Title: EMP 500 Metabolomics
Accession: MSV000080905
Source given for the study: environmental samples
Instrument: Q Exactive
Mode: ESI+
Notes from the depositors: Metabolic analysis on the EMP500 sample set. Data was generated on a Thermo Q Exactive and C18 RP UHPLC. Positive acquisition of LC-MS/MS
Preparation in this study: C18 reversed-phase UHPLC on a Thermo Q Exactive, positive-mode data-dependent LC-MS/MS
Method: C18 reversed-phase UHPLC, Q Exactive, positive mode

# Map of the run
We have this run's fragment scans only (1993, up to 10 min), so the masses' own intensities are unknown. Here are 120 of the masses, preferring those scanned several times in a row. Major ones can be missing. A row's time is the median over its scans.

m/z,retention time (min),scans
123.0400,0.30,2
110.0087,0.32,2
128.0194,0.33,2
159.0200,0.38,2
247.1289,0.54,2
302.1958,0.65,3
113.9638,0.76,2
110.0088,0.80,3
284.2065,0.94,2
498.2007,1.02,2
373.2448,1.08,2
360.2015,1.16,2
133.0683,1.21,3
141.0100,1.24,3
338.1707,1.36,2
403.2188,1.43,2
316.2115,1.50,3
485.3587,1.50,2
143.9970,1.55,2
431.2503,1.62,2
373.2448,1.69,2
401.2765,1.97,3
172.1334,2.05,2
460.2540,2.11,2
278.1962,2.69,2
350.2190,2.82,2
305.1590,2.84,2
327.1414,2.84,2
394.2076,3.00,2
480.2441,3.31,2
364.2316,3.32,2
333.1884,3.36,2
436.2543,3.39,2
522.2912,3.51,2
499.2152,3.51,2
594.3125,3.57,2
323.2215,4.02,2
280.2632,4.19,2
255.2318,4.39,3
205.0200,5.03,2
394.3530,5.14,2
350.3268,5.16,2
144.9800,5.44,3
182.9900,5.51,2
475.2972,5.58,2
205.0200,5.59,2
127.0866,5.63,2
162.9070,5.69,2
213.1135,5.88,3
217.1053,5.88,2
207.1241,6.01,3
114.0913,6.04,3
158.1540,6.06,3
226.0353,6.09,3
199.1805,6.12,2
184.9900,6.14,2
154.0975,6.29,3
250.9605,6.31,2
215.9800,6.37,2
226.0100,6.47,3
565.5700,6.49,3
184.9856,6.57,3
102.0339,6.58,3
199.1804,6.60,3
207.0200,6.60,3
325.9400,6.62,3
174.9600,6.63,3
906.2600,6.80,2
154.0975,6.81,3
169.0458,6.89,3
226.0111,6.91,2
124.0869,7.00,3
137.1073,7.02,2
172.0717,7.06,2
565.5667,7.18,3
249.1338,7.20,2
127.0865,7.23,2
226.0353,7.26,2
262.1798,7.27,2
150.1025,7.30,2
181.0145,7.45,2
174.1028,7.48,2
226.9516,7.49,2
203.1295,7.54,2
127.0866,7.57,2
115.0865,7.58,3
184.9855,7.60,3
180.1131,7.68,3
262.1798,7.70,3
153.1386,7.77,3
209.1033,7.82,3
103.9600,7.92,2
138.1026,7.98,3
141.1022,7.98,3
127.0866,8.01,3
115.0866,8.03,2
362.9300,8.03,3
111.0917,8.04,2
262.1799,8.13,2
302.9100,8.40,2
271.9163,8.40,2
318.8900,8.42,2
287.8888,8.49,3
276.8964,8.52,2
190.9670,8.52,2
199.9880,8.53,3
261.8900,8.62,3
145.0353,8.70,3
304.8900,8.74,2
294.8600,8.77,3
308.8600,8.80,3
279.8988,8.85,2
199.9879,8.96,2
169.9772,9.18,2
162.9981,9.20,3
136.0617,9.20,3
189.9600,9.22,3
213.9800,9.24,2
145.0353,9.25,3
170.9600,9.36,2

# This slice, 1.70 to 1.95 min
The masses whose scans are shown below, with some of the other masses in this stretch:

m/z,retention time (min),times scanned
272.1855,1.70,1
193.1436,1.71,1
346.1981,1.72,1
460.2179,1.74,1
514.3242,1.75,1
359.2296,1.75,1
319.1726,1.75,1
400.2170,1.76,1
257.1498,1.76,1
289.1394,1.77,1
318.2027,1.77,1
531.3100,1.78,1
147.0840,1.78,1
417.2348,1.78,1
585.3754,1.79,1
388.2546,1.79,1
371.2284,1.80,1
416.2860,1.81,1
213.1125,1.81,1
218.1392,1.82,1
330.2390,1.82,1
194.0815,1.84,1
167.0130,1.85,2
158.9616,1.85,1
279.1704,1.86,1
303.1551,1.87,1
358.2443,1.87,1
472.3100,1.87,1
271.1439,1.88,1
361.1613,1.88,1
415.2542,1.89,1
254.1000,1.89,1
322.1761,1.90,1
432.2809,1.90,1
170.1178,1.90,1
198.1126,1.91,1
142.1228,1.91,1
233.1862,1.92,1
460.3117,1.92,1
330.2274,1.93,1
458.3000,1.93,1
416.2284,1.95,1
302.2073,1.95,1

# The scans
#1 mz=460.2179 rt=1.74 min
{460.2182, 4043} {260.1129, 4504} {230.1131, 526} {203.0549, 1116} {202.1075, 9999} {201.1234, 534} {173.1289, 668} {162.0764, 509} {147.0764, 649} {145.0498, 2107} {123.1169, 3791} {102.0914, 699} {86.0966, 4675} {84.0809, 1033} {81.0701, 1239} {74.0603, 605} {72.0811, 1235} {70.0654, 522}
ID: Best ion formula, uncertain: C25H31N3NaO4+. This scan alone may not settle the call.
Candidates for C25H31N3O4 [M+Na]+, with the chance of each:
- Dicoumaroyl Spermidine, O=C(C=Cc1ccc(O)cc1)NCCCCNCCCNC(=O)C=Cc1ccc(O)cc1, p=9%
- O=C1CC(c2ccc(O)cc2)NCCCN(C(=O)C=Cc2ccc(O)cc2)CCCCN1, p=8%
- Lunarine, O=C1CCC23C=CC(=O)NCCCCNCCCNC(=O)C=Cc4ccc(c2c4)OC3C1, p=5%
- none of these, p=78%

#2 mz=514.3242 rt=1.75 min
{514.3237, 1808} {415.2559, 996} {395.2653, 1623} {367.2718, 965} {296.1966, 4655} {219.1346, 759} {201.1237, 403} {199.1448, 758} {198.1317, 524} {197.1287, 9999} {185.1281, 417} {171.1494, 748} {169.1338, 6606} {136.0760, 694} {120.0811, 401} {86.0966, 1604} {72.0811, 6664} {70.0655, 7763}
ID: Peaks explained: 395.2653 C20H35N4O4+, 296.1966 C15H26N3O3+, 197.1287 C10H17N2O2+, 169.1338 C9H17N2O+, 72.0811 C4H10N+, 70.0655 C4H8N+. Likely formula C24H43N5O7 ([M+H]+, ion C24H44N5O7+). Class: Polypeptides.
Candidates for C24H43N5O7 [M+H]+, with the chance of each:
- CC(C)C(N)C(=O)N1CCCC1C(=O)NC(C(=O)NC(C(=O)NC(C(=O)O)C(C)O)C(C)C)C(C)C (in silico), p=12%
- none of these, p=88%

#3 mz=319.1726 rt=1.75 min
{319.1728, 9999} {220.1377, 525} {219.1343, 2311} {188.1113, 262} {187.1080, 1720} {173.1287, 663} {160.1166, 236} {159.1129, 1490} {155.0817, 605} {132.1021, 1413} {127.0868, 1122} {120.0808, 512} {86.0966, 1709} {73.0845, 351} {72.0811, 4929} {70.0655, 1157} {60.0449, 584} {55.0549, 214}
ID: Fragments with one fitting formula: 120.0808 C8H10N+, 86.0966 C5H12N+, 72.0811 C4H10N+, 70.0655 C4H8N+, 60.0449 C2H6NO+.

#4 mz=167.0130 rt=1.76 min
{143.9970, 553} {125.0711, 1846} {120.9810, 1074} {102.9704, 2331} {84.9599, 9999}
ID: Reads as calcium adduct ion (CaC5H7N2O2+).

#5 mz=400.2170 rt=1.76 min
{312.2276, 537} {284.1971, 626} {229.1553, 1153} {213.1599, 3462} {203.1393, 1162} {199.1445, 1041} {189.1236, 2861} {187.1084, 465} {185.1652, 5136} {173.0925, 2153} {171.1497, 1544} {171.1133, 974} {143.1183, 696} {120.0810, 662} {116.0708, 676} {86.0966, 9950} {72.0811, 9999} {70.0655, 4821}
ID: Best ion formula, uncertain: C16H34NO10+. Class: Carboxylic acids and derivatives. This scan alone may not settle the call.

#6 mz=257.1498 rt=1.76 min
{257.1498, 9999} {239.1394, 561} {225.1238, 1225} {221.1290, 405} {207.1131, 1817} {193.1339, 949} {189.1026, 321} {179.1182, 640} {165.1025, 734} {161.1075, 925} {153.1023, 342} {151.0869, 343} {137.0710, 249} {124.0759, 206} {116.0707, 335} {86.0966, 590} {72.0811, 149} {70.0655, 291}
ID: Fragments: 225.1238 C11H17N2O3+, 207.1131 C11H15N2O2+. Likely formula C12H20N2O4 ([M+H]+, ion C12H21N2O4+).

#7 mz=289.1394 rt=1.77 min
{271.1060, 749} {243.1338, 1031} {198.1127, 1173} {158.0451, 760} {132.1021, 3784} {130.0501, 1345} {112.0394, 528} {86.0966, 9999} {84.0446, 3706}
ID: Assigned product ions: 243.1338 C11H19N2O4+, 198.1127 C10H16NO3+, 132.1021 C6H14NO2+, 130.0501 C5H8NO3+, 86.0966 C5H12N+, 84.0446 C4H6NO+. Likely formula C12H20N2O6 ([M+H]+, ion C12H21N2O6+). Class: Carboxylic acids and derivatives.

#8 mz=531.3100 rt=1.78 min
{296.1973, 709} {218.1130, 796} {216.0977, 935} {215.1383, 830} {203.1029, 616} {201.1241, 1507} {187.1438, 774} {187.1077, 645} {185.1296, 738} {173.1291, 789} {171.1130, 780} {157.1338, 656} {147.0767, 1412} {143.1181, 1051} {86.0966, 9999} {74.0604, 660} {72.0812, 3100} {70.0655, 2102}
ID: Best ion formula, uncertain: C23H43N6O8+. This ion alone may not settle the call.

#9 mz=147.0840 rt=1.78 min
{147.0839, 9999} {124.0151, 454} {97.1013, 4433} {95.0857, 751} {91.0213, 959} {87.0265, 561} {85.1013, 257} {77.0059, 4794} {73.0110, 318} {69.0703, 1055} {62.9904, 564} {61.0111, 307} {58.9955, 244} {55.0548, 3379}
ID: Neutral losses: C4H8 to 91.0213. Fragments: 97.1013 C7H13+, 77.0059 C2H5OS+, 55.0548 C4H7+. Likely formula C7H14OS ([M+H]+, ion C7H15OS+).

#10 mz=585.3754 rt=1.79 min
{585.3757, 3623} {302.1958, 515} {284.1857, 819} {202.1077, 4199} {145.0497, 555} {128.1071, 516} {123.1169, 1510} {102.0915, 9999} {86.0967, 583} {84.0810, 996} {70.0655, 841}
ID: Fragments: 202.1077 C9H16NO4+, 123.1169 C9H15+, 102.0915 C5H12NO+. Best ion formula, uncertain: C30H53N2O9+.
Candidates for C30H52N2O9 [M+H]+, with the chance of each:
- CC1(C)CC(OC(=O)CCC(=O)OC2CC(C)(C)N(CCOC(=O)CCC(=O)O)C(C)(C)C2)CC(C)(C)N1CCO (in silico), p=10%
- none of these, p=90%

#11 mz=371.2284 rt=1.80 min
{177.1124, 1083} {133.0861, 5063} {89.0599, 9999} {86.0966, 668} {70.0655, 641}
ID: [M+H]+ of C16H34O9, probably Octaethylene glycol, OCCOCCOCCOCCOCCOCCOCCOCCO. Class: Organooxygen compounds.
Candidates for C16H34O9 [M+H]+, with the chance of each:
- Octaethylene glycol, OCCOCCOCCOCCOCCOCCOCCOCCO, p=73%
- none of these, p=27%

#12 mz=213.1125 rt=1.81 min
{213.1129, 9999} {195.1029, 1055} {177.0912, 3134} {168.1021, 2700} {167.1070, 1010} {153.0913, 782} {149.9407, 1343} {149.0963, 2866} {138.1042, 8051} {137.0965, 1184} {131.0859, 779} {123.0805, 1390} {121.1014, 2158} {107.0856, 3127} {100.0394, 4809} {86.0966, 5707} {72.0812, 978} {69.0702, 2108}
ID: Neutral losses: H2O to 195.1029, 2 H2O to 177.0912, CH2O2 to 167.1070, CH2O2 + H2O to 149.0963. Fragments with one fitting formula: 137.0965 C9H13O+, 121.1014 C9H13+, 107.0856 C8H11+, 72.0812 C4H10N+, 69.0702 C5H9+.

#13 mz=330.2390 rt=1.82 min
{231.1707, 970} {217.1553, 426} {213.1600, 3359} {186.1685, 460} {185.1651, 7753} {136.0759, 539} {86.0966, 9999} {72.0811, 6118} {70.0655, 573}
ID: Fragment formulas: 213.1600 C11H21N2O2+, 185.1651 C10H21N2O+, 86.0966 C5H12N+, 72.0811 C4H10N+. Likely formula C16H31N3O4 ([M+H]+, ion C16H32N3O4+). Class: Polypeptides.
Candidates for C16H31N3O4 [M+H]+, with the chance of each:
- Leu-Val-Val, CC(C)CC(N)C(=O)NC(C(=O)NC(C(=O)O)C(C)C)C(C)C, p=11%
- Ile-Val-Val, CCC(C)C(N)C(=O)NC(C(=O)NC(C(=O)O)C(C)C)C(C)C, p=5%
- Val-Ile-Val, CCC(C)C(NC(=O)C(N)C(C)C)C(=O)NC(C(=O)O)C(C)C, p=5%
- Val-Leu-Val, CC(C)CC(NC(=O)C(N)C(C)C)C(=O)NC(C(=O)O)C(C)C, p=3%
- none of these, p=76%

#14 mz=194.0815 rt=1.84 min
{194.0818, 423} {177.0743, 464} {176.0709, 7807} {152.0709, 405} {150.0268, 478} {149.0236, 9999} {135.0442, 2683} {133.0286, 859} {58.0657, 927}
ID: Assigned product ions: 176.0709 C10H10NO2+, 152.0709 C8H10NO2+, 149.0236 C8H5O3+, 135.0442 C8H7O2+, 133.0286 C8H5O2+, 58.0657 C3H8N+. Likely formula C10H11NO3 ([M+H]+, ion C10H12NO3+).
Candidates for C10H11NO3 [M+H]+, with the chance of each:
- 2-(dimethylcarbamoyl)benzoic acid, CN(C)C(=O)c1ccccc1C(=O)O, p=10%
- 2-(ethylcarbamoyl)benzoic acid, CCNC(=O)c1ccccc1C(=O)O (in silico), p=7%
- none of these, p=83%

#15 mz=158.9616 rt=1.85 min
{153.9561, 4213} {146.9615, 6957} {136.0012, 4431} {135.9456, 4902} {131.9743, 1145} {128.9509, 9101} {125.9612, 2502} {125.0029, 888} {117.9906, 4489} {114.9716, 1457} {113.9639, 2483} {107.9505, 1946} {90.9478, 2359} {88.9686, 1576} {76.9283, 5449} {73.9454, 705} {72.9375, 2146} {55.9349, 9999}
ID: Likely salt cluster ion.

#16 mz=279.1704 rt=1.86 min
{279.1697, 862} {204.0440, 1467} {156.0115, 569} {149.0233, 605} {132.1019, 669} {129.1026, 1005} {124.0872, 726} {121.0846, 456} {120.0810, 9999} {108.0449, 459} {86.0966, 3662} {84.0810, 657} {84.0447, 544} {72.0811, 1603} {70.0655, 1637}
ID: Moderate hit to H-Leu-Phe-OH, CC(C)CC(N)C(=O)NC(Cc1ccccc1)C(=O)O; C15H22N2O3 as [M+H]+. The formula is firmer than the structure. The isomer H-Phe-Leu-OH (CC(C)CC(NC(=O)C(N)Cc1ccccc1)C(=O)O) fits about as well. Belongs to Organic acids and derivatives / Carboxylic acids and derivatives.

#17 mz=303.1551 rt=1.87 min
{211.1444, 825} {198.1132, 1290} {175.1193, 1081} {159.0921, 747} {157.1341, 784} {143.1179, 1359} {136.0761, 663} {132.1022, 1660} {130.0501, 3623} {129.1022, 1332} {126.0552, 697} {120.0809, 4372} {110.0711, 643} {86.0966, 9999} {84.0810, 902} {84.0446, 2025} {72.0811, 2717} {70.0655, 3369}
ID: Likely formula C13H22N2O6 ([M+H]+, ion C13H23N2O6+). Class: Carboxylic acids and derivatives.

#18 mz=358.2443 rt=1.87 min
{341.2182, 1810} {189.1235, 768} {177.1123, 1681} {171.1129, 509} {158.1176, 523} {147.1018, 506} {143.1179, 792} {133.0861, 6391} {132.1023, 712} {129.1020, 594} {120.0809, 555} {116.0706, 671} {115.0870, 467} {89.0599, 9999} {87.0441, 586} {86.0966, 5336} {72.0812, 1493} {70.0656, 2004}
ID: Fragments: 341.2182 C15H33O8+, 133.0861 C6H13O3+, 89.0599 C4H9O2+. Composition C15H36NO8+; not identified further. Class: Organooxygen compounds.

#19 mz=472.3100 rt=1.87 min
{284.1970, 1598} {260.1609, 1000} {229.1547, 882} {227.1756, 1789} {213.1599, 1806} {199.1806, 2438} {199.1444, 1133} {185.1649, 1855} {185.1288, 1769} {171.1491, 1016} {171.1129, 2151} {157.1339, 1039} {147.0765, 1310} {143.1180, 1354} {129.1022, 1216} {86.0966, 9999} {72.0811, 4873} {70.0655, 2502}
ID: Fragments: 86.0966 C5H12N+, 72.0811 C4H10N+. Likely formula C22H41N5O6 ([M+H]+, ion C22H42N5O6+).

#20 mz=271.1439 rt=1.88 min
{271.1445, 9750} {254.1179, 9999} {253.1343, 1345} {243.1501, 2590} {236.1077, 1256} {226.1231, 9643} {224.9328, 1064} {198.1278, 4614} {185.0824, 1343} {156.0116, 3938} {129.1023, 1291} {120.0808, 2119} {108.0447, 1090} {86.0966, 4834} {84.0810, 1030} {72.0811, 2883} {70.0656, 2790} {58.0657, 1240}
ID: Assigned ions: 254.1179 C16H16NO2+, 226.1231 C15H16NO+, 86.0966 C5H12N+. Likely formula C16H18N2O2 ([M+H]+, ion C16H19N2O2+).
Candidates for C16H18N2O2 [M+H]+, with the chance of each:
- CC=C1C2C=C(C)CC1(NC=O)c1ccc(=O)[nH]c1C2, p=6%
- CC(=CCc1ccc2c(c1)NC(=O)C2=C(C)C)C(N)=O, p=4%
- none of these, p=90%

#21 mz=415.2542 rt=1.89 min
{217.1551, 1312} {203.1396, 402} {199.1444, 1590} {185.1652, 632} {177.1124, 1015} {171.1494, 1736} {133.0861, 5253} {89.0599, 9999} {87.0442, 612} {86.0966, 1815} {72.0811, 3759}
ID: Fragments with one fitting formula: 89.0599 C4H9O2+, 87.0442 C4H7O2+, 86.0966 C5H12N+, 72.0811 C4H10N+. Candidate ion formulas, none certain: C19H35N4O6+ 0.11.

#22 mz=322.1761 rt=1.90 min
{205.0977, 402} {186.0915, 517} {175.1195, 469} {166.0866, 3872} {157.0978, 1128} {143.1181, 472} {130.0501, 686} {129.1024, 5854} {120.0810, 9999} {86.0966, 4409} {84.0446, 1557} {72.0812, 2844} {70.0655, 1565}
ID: Assigned ions: 129.1024 C6H13N2O+, 120.0810 C8H10N+, 86.0966 C5H12N+. Likely formula C16H23N3O4 ([M+H]+, ion C16H24N3O4+).

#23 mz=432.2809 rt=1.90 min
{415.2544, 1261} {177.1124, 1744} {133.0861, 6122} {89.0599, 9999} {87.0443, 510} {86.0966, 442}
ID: Neutral losses: NH3 to 415.2544. Peaks explained: 415.2544 C18H39O10+, 177.1124 C8H17O4+, 133.0861 C6H13O3+, 89.0599 C4H9O2+, 87.0443 C4H7O2+. [M+NH4]+ of C18H38O10, probably Nonaethylene glycol, OCCOCCOCCOCCOCCOCCOCCOCCOCCO. Class: Organooxygen compounds.
Candidates for C18H38O10 [M+NH4]+, with the chance of each:
- Nonaethylene glycol, OCCOCCOCCOCCOCCOCCOCCOCCOCCO, p=88%
- none of these, p=12%

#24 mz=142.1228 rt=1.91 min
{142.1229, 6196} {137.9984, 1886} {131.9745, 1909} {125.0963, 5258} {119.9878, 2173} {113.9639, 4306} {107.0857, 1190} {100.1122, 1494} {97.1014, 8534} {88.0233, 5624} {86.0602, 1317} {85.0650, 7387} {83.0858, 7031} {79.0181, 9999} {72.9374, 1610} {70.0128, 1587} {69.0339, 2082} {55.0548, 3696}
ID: Neutral losses: NH3 to 125.0963, C2H2O to 100.1122, CH3NO to 97.1014, C4H8 to 86.0602. Assigned product ions: 125.0963 C8H13O+, 97.1014 C7H13+, 85.0650 C5H9O+, 83.0858 C6H11+, 69.0339 C4H5O+, 55.0548 C4H7+. Composition C8H16NO+; not identified further.

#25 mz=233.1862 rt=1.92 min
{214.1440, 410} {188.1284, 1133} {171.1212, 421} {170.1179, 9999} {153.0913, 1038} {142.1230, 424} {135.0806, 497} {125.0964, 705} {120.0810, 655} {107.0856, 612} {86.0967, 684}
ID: Neutral losses: C2H7N to 188.1284. Assigned product ions: 188.1284 C9H18NO3+, 170.1179 C9H16NO2+, 125.0964 C8H13O+. Likely formula C11H21NO3 ([M+NH4]+, ion C11H25N2O3+).

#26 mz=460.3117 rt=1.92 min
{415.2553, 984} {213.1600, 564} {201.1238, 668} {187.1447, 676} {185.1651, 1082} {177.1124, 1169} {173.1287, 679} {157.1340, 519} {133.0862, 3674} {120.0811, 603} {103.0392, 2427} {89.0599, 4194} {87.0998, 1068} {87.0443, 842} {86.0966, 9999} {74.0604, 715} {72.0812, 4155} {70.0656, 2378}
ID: Best ion formula, uncertain: C20H46NO10+. Class: Organooxygen compounds. This scan alone may not settle the call.

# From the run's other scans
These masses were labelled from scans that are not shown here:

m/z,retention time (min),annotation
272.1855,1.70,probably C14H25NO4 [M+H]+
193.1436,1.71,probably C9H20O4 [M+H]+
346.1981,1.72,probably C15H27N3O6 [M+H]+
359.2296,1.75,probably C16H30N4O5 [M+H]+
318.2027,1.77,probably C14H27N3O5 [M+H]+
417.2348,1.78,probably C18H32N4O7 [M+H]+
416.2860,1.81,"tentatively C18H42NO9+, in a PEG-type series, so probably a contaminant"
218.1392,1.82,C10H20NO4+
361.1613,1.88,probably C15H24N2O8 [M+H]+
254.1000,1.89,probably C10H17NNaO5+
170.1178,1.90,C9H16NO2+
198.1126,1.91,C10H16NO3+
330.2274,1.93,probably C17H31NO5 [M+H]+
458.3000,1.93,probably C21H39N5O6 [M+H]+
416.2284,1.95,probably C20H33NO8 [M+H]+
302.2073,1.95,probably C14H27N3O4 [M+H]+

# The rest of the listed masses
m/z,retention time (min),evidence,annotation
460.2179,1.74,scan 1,tentatively C25H31N3NaO4+
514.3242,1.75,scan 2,probably C24H43N5O7 [M+H]+
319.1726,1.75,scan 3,unassigned
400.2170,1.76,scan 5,tentatively C16H34NO10+
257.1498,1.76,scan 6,probably C12H20N2O4 [M+H]+
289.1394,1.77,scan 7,probably C12H20N2O6 [M+H]+
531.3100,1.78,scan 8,tentatively C23H43N6O8+
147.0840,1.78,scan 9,probably C7H14OS [M+H]+
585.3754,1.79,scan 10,tentatively C30H53N2O9+
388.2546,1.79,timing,"probably [M+NH4]+ of the molecule that gives 371.2284 (likely Octaethylene glycol), usually a lab contaminant"
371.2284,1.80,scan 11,"likely Octaethylene glycol, C16H34O9 [M+H]+, usually a lab contaminant"
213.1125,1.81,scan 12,unassigned
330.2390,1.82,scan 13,probably C16H31N3O4 [M+H]+
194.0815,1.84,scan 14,probably C10H11NO3 [M+H]+
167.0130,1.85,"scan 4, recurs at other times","probably a calcium adduct ion (perhaps background, or a peak's tail)"
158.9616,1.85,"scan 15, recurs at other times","probably a salt cluster ion (perhaps background, or a peak's tail)"
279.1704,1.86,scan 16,"tentatively H-Leu-Phe-OH or an isomer, C15H22N2O3 [M+H]+"
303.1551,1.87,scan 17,probably C13H22N2O6 [M+H]+
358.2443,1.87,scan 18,C15H36NO8+
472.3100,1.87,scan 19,probably C22H41N5O6 [M+H]+
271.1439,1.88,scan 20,probably C16H18N2O2 [M+H]+
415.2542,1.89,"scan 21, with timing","probably [M+H]+ of the molecule that gives 432.2809 (likely Nonaethylene glycol), usually a lab contaminant"
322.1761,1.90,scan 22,probably C16H23N3O4 [M+H]+
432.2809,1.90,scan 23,"likely Nonaethylene glycol, C18H38O10 [M+NH4]+, usually a lab contaminant"
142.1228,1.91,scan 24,C8H16NO+
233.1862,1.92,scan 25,probably C11H21NO3 [M+NH4]+
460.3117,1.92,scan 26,"tentatively C20H46NO10+, in a PEG-type series, so probably a contaminant"

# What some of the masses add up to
- At 1.80 min, 2 masses probably come from one molecule, likely Octaethylene glycol (C16H34O9), usually a lab contaminant: 371.2284 [M+H]+ and 388.2546 [M+NH4]+.
- At 1.90 min, 2 masses probably come from one molecule, likely Nonaethylene glycol (C18H38O10), usually a lab contaminant: 432.2809 [M+NH4]+ and 415.2542 [M+H]+.